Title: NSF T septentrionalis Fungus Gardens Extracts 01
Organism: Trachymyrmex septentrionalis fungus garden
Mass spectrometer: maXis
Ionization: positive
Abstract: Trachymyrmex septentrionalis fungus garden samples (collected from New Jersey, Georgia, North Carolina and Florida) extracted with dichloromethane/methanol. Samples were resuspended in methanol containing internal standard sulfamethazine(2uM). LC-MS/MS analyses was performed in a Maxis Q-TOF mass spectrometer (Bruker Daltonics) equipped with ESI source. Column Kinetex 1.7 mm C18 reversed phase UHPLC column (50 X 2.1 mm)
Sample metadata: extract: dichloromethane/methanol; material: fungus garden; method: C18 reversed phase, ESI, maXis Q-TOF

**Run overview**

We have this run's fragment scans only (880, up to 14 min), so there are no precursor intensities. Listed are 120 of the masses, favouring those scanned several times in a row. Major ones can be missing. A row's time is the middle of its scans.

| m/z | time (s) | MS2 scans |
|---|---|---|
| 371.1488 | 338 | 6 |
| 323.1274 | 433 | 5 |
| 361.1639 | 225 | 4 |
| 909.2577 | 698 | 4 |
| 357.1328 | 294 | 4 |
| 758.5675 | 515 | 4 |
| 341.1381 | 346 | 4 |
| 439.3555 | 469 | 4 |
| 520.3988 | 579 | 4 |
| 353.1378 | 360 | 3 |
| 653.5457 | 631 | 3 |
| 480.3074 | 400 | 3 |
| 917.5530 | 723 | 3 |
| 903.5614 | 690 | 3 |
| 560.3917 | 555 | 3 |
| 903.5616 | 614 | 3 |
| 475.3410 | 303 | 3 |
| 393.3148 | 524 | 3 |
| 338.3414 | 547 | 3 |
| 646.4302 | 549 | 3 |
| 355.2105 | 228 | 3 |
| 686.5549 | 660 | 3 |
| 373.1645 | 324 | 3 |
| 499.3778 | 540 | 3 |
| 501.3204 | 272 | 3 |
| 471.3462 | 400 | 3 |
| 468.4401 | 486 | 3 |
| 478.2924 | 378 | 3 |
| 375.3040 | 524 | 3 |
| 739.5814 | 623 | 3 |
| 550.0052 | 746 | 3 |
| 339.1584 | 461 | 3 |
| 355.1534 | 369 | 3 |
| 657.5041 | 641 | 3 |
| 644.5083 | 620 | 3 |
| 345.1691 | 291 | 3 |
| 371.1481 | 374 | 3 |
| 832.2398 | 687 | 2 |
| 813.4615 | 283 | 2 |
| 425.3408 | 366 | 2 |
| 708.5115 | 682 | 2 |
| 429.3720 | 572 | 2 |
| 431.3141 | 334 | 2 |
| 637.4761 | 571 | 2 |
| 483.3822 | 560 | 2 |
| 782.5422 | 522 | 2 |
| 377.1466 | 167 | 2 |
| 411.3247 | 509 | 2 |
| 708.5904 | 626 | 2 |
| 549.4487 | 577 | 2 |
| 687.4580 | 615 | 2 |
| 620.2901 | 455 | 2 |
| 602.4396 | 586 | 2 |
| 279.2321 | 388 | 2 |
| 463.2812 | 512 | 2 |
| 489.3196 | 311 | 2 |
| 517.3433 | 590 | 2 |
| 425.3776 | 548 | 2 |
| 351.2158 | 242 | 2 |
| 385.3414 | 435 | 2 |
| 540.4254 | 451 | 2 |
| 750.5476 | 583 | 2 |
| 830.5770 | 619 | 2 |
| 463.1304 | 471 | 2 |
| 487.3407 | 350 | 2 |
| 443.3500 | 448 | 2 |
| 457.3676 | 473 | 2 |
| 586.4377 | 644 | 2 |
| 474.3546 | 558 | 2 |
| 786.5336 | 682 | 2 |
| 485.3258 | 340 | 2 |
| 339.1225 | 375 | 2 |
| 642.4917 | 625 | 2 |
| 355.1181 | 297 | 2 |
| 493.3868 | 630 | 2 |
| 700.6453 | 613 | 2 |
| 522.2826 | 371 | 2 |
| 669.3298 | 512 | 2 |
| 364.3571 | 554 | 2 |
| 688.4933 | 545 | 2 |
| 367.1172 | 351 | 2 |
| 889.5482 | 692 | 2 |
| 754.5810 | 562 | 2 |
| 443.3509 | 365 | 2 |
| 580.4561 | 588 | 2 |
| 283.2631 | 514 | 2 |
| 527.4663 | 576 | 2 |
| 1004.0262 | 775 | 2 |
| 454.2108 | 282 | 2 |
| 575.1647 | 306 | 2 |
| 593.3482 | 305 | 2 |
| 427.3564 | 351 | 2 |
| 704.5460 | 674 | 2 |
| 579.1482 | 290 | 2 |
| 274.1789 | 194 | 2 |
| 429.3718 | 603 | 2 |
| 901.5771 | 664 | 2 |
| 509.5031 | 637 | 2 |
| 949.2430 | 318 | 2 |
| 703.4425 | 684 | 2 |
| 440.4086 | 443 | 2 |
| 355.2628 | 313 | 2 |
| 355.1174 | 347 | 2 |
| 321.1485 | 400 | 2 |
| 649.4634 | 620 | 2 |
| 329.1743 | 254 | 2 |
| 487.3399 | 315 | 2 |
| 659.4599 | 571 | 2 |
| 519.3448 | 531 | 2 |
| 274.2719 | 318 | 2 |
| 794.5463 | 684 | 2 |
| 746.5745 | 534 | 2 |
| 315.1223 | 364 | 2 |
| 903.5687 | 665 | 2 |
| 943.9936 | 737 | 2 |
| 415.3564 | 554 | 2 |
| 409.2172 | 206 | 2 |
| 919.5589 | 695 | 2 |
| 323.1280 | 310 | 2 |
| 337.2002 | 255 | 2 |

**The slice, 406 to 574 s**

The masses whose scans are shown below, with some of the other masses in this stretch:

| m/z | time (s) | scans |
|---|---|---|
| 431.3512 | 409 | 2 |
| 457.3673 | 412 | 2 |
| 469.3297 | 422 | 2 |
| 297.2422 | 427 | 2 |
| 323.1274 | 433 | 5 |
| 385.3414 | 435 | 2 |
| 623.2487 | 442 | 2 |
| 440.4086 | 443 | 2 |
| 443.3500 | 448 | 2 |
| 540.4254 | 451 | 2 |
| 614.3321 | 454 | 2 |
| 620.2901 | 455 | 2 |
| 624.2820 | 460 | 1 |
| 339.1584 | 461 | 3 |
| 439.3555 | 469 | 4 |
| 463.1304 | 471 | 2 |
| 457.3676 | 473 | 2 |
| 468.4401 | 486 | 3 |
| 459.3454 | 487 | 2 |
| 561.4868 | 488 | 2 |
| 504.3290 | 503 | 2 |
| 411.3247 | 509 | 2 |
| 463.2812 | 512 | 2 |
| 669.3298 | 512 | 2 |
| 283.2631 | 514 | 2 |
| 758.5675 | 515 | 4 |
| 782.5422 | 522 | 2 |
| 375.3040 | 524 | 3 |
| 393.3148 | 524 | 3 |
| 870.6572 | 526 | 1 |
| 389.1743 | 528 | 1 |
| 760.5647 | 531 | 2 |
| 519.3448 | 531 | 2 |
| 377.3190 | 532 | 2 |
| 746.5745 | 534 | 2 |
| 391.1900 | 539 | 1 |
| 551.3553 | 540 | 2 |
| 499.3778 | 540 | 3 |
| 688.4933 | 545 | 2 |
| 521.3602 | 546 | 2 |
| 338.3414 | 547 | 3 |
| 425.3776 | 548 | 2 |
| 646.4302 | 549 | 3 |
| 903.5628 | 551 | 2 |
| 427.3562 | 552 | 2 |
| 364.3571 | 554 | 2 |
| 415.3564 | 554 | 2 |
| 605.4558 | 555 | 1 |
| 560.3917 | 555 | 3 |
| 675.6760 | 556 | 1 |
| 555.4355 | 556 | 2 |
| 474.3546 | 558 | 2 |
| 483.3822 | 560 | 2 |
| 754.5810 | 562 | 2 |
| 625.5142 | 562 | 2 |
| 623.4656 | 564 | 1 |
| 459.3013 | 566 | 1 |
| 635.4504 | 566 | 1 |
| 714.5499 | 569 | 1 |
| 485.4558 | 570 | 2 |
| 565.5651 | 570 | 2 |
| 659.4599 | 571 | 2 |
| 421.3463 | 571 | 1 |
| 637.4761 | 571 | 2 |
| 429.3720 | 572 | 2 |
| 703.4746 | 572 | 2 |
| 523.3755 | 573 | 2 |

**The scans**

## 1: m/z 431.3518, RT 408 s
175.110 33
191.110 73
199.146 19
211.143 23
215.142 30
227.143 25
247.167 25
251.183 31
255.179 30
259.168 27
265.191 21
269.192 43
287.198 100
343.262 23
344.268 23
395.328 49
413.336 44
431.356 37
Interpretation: Ion formula C28H47O3+; adduct and structure open. Some main peaks are unassigned, so the spectrum may be mixed.

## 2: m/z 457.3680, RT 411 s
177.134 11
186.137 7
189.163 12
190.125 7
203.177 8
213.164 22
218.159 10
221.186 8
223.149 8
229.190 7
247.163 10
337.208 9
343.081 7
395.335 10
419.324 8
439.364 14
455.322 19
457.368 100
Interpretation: Ion formula C30H49O3+; adduct and structure open.

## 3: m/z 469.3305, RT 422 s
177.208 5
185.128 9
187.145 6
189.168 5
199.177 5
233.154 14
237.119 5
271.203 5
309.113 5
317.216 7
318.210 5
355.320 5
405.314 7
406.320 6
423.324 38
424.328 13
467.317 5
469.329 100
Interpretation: Likely formula C30H44O4 ([M+H]+, ion C30H45O4+).

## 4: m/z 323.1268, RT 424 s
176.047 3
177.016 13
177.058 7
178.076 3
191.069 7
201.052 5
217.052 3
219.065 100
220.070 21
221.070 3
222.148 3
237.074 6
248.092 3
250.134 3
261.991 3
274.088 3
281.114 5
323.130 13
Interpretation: Tentative composition C20H19O4+. A better scan would help confirm this. Confidence 0.78.
Fragment ions: 219.065 C12H11O4+ (C8H8 lost); 323.130 precursor

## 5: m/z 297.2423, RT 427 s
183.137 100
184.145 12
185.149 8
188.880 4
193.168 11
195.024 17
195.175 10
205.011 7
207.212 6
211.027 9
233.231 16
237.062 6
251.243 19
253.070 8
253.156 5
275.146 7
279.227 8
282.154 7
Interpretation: Ion formula C18H33O3+; adduct and structure open. Confidence 0.94.
Fragment ions: 183.137 C11H19O2+ (C7H14O lost); 195.175 C13H23O+ (C5H10O2 lost)

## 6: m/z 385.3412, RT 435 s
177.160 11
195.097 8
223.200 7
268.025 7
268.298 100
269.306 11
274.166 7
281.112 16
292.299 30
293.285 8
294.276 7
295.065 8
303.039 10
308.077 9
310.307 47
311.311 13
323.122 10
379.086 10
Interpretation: Tentative composition C22H45N2O3+. A better scan would help confirm this.

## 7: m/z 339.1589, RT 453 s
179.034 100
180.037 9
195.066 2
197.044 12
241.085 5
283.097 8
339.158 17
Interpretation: Ion formula C21H23O4+; adduct and structure open. Confidence 0.99.
Fragment ions: 179.034 C9H7O4+ (C12H16 lost); 241.085 C15H13O3+ (C6H10O lost); 283.097 C17H15O4+ (C4H8 lost); 339.158 precursor
Possible structures for C21H22O4 [M+H]+ (probability): COc1cc(O)c(CC=C(C)C)c2c1C(=O)CC(c1ccccc1)O2 0.07; Tephrinone, COc1cc(O)c2c(c1CC=C(C)C)OC(c1ccccc1)CC2=O 0.03; not listed 0.90

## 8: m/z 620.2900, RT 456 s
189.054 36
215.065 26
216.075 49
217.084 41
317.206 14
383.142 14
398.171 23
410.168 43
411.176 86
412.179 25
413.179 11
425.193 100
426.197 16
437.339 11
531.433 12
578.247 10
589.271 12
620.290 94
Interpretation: Tentative composition C34H44NaO9+. The selected precursor is its M+1 isotope peak. Confidence 0.65.

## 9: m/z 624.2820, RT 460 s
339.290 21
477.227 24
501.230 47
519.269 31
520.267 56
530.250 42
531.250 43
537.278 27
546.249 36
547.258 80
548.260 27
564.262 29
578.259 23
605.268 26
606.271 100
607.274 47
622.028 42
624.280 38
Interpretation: Precursor loses H2O to 606.271, C2H4O2 to 564.262. Formula candidates: C34H41F2N3O4P+ 0.50. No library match.

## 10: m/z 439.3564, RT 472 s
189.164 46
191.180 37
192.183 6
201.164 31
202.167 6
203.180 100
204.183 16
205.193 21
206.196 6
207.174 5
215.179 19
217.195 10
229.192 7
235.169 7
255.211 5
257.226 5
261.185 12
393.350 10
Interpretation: Ion formula C30H47O2+; adduct and structure open. Confidence 1.00. Class: Prenol lipids.
Fragment ions: 189.164 C14H21+; 191.180 C14H23+; 201.164 C15H21+; 203.180 C15H23+; 207.174 C14H23O+; 215.179 C16H23+; 217.195 C16H25+; 235.169 C15H23O2+; 255.211 C19H27+ (C11H20O2 lost); 257.226 C19H29+ (C11H18O2 lost); 261.185 C17H25O2+ (C13H22 lost); 393.350 C29H45+ (CH2O2 lost)

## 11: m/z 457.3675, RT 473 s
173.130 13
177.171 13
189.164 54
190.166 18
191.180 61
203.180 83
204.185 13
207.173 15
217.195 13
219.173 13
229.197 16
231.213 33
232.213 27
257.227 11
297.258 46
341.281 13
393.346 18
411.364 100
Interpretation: Likely formula C30H48O3 ([M+H]+, ion C30H49O3+). Confidence 0.92.
Fragment ions: 189.164 C14H21+; 191.180 C14H23+; 203.180 C15H23+; 217.195 C16H25+; 257.227 C19H29+; 297.258 C22H33+ (C8H16O3 lost); 411.364 C29H47O+ (CH2O2 lost)

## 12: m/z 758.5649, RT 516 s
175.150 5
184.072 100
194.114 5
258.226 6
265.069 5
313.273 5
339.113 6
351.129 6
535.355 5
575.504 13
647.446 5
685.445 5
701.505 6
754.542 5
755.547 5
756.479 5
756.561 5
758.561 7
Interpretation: phosphatidylcholine; PC 34:2; C42H80NO8P; [M+H]+. Only the total of carbons and double bonds is known.
Fragment ions: 184.072 C5H15NO4P+; 313.273 C19H37O3+; 575.504 C37H67O4+ (C5H14NO4P lost); 758.561 precursor

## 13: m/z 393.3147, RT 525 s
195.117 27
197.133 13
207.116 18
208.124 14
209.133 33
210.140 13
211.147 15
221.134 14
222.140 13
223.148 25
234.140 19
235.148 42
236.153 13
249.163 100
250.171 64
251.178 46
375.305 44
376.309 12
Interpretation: Tentative composition C28H41O+. Confidence 0.86.
Fragment ions: 195.117 C15H15+ (C13H26O lost); 197.133 C15H17+ (C13H24O lost); 207.116 C16H15+ (C12H26O lost); 208.124 C16H16+•; 209.133 C16H17+ (C12H24O lost); 210.140 C16H18+•; 211.147 C16H19+ (C12H22O lost); 222.140 C17H18+•; 223.148 C17H19+ (C11H22O lost); 234.140 C18H18+•; 235.148 C18H19+ (C10H22O lost); 249.163 C19H21+ (C9H20O lost); 250.171 C19H22+•; 251.178 C19H23+ (C9H18O lost); 375.305 C28H39+ (H2O lost)

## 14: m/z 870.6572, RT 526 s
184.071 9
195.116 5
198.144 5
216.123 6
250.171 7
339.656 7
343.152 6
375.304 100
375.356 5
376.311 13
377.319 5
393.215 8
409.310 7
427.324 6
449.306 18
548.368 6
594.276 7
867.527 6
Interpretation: Tentative composition C56H88NO6+. Another ion of the same compound would help confirm this. Confidence 0.77.
Fragment ions: 195.116 C15H15+; 216.123 C10H18NO4+; 375.304 C28H39+; 376.311 C28H40+•; 377.319 C28H41+; 409.310 C28H41O2+; 449.306 C30H41O3+

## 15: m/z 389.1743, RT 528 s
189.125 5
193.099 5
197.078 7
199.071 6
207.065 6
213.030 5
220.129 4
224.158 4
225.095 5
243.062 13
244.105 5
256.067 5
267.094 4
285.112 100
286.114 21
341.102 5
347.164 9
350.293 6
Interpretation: Tentative composition C25H25O4+. Confidence 0.54.
Fragment ions: 207.065 C11H11O4+ (C14H14 lost); 285.112 C17H17O4+ (C8H8 lost); 347.164 C23H23O3+ (C2H2O lost)

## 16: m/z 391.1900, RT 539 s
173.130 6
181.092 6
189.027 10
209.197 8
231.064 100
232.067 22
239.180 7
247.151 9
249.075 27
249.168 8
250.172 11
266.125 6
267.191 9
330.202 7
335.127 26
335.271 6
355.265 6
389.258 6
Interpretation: Tentative composition C25H27O4+. Confidence 0.59.
Fragment ions: 231.064 C13H11O4+ (C12H16 lost); 239.180 C18H23+ (C7H4O4 lost); 250.172 C19H22+•; 335.127 C21H19O4+ (C4H8 lost)

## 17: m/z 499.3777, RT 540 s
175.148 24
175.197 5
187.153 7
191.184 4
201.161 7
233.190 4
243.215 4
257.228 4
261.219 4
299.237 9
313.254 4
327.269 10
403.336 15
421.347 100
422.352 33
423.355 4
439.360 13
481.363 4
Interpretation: Ion formula C32H51O4+; adduct and structure open. Confidence 0.99.
Fragment ions: 175.148 C13H19+; 299.237 C21H31O+; 327.269 C23H35O+ (C9H16O3 lost); 403.336 C30H43+; 421.347 C30H45O+ (C2H6O3 lost)

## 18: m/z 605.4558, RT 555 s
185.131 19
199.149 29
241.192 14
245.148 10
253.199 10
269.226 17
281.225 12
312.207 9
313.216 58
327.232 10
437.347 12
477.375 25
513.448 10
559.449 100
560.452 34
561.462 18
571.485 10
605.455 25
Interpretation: Ion formula C40H61O4+; adduct and structure open. Confidence 0.96.
Fragment ions: 199.149 C15H19+; 269.226 C20H29+; 281.225 C21H29+; 313.216 C21H29O2+; 327.232 C22H31O2+; 559.449 C39H59O2+ (CH2O2 lost); 605.455 precursor

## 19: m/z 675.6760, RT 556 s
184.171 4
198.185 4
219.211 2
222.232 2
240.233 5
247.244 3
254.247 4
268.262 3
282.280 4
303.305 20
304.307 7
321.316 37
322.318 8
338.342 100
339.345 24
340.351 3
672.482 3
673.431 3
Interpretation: Ion formula C44H87N2O2+; adduct and structure open. Confidence 1.00. Class: Fatty Acyls.
Fragment ions: 198.185 C12H24NO+; 254.247 C16H32NO+; 303.305 C22H39+; 321.316 C22H41O+; 338.342 C22H44NO+

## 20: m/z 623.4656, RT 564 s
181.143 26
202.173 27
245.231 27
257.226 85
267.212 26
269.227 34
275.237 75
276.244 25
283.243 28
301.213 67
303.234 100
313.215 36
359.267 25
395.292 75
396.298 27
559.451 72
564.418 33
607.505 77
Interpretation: Tentative composition C40H63O5+.

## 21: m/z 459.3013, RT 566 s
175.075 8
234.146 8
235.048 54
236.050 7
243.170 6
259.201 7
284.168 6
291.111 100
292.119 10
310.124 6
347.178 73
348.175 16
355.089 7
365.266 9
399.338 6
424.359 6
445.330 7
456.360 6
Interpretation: Tentative composition C28H44O3P+. A better scan would help confirm this. Some main peaks are unassigned, so the spectrum may be mixed.

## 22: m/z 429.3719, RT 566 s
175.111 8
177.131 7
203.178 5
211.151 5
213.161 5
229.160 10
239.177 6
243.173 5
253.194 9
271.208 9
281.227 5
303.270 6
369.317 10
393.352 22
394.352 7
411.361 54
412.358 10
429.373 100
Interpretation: Ion formula C29H49O2+; adduct and structure open. A better scan would help confirm this. Confidence 0.98.
Fragment ions: 175.111 C12H15O+; 229.160 C16H21O+; 393.352 C29H45+ (2 H2O lost); 411.361 C29H47O+ (H2O lost); 429.373 precursor

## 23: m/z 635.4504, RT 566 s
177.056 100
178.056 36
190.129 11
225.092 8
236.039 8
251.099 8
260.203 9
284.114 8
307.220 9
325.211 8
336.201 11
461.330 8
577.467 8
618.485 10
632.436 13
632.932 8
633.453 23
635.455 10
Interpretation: Tentative composition C37H63O8+. A better scan would help confirm this.

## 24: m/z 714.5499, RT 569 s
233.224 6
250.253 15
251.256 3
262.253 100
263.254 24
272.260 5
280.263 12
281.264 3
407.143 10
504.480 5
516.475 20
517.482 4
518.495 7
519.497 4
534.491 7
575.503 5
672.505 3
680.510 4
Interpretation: A weak lead: HexCer 34:2;O3, C40H75NO9, [M+H]+. Confidence 0.51.
Fragment ions: 250.253 C17H32N+; 262.253 C18H32N+; 280.263 C18H34NO+; 516.475 C34H62NO2+ (C6H14O7 lost); 518.495 C34H64NO2+ (C6H12O7 lost); 575.503 C37H67O4+ (C3H9NO5 lost)

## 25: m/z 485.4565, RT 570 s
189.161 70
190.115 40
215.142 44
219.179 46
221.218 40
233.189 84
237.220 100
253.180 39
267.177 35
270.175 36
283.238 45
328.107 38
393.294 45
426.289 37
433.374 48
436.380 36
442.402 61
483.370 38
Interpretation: Tentative composition C30H61O4+.

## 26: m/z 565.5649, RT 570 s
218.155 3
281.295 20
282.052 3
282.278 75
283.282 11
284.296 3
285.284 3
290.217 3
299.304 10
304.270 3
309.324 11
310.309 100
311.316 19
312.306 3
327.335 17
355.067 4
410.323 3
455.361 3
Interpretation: Ion formula C36H73N2O2+; adduct and structure open. A better scan would help confirm this.

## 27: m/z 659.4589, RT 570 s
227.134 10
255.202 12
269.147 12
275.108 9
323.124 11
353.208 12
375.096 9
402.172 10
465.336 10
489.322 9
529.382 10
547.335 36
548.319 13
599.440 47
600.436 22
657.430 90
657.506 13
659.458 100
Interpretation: Likely formula C36H64N2O7 ([M+Na]+, ion C36H64N2NaO7+). Confidence 0.84. Class: Carboxylic acids and derivatives. A better scan would help confirm this.
Fragment ions: 269.147 C11H22N2NaO4+; 275.108 C19H15O2+; 489.322 C29H45O6+; 547.335 C28H48N2NaO7+ (C8H16 lost); 600.436 C35H61NaO6+•; 659.458 precursor

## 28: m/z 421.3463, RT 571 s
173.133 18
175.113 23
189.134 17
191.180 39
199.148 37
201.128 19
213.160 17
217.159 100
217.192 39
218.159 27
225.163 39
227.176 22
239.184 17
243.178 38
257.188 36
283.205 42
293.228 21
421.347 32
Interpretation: Tentative composition C30H45O+.

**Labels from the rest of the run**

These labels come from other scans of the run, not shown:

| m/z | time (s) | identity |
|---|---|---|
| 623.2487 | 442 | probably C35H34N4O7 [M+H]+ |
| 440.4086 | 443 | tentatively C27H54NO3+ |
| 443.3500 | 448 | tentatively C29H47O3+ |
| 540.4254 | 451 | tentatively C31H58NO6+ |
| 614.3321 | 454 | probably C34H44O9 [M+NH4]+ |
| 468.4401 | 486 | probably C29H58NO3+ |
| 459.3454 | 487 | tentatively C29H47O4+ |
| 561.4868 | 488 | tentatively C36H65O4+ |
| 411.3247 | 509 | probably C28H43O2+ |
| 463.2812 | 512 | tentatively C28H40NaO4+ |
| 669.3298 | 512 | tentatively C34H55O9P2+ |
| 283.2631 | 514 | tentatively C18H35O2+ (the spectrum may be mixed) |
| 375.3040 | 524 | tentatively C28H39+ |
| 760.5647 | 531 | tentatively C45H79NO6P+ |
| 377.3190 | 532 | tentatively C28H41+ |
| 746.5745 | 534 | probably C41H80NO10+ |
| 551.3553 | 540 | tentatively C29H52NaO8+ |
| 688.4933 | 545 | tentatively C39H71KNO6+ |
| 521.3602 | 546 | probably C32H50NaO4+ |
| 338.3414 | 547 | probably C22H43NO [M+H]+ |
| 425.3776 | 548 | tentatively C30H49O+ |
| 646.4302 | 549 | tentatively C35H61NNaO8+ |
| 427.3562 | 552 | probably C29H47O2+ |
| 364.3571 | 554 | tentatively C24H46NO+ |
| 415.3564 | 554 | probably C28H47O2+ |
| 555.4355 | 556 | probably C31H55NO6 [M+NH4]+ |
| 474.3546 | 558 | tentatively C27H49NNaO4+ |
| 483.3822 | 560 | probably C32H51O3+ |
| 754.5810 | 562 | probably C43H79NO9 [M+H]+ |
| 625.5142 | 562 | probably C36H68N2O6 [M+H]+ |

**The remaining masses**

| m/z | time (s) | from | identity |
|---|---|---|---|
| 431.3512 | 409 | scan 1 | probably C28H47O3+ (the spectrum may be mixed) |
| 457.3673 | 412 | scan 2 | probably C30H49O3+ |
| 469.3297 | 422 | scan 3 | probably C30H44O4 [M+H]+ |
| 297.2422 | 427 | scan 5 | C18H33O3+ |
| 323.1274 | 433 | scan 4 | tentatively C20H19O4+ |
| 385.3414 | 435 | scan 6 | tentatively C22H45N2O3+ |
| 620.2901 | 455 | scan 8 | perhaps an isotope peak of C34H44NaO9+ |
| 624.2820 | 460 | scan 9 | unlabelled |
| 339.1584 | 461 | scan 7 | C21H23O4+ |
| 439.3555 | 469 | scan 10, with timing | probably [M+H-H2O]+ of the molecule that gives 457.3676 (C30H48O3) |
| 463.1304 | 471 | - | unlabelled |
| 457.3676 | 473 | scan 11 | probably C30H48O3 [M+H]+ |
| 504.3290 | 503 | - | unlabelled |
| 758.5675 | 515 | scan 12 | PC 34:2, C42H80NO8P [M+H]+ |
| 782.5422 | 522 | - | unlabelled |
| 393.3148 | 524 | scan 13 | tentatively C28H41O+ |
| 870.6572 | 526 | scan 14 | tentatively C56H88NO6+ |
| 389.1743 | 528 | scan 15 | tentatively C25H25O4+ |
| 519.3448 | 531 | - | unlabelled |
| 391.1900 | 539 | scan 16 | tentatively C25H27O4+ |
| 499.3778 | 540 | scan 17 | C32H51O4+ |
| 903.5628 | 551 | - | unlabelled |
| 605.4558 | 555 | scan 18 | C40H61O4+ |
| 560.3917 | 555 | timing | probably [M+Na]+ of the molecule that gives 555.4355 (C31H55NO6) |
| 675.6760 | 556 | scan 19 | C44H87N2O2+ |
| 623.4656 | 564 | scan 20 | tentatively C40H63O5+ |
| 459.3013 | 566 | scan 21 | tentatively C28H44O3P+ (the spectrum may be mixed) |
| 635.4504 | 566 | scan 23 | tentatively C37H63O8+ |
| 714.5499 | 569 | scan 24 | tentatively HexCer 34:2;O3, C40H75NO9 [M+H]+ |
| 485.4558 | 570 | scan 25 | tentatively C30H61O4+ |
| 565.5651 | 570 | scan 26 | probably C36H73N2O2+ |
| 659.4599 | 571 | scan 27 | probably C36H64N2O7 [M+Na]+ |
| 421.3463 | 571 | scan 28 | tentatively C30H45O+ |
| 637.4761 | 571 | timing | probably [M+H]+ of the molecule that gives 659.4599 (C36H64N2O7) |
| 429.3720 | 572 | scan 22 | probably C29H49O2+ |
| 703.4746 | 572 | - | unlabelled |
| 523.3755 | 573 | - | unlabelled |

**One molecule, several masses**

- At 473 s, 2 masses probably come from one molecule, C30H48O3: 457.3676 [M+H]+ and 439.3555 [M+H-H2O]+.
- At 556 s, 2 masses probably come from one molecule, C31H55NO6: 555.4355 [M+NH4]+ and 560.3917 [M+Na]+.
- At 571 s, 2 masses probably come from one molecule, C36H64N2O7: 659.4599 [M+Na]+ and 637.4761 [M+H]+.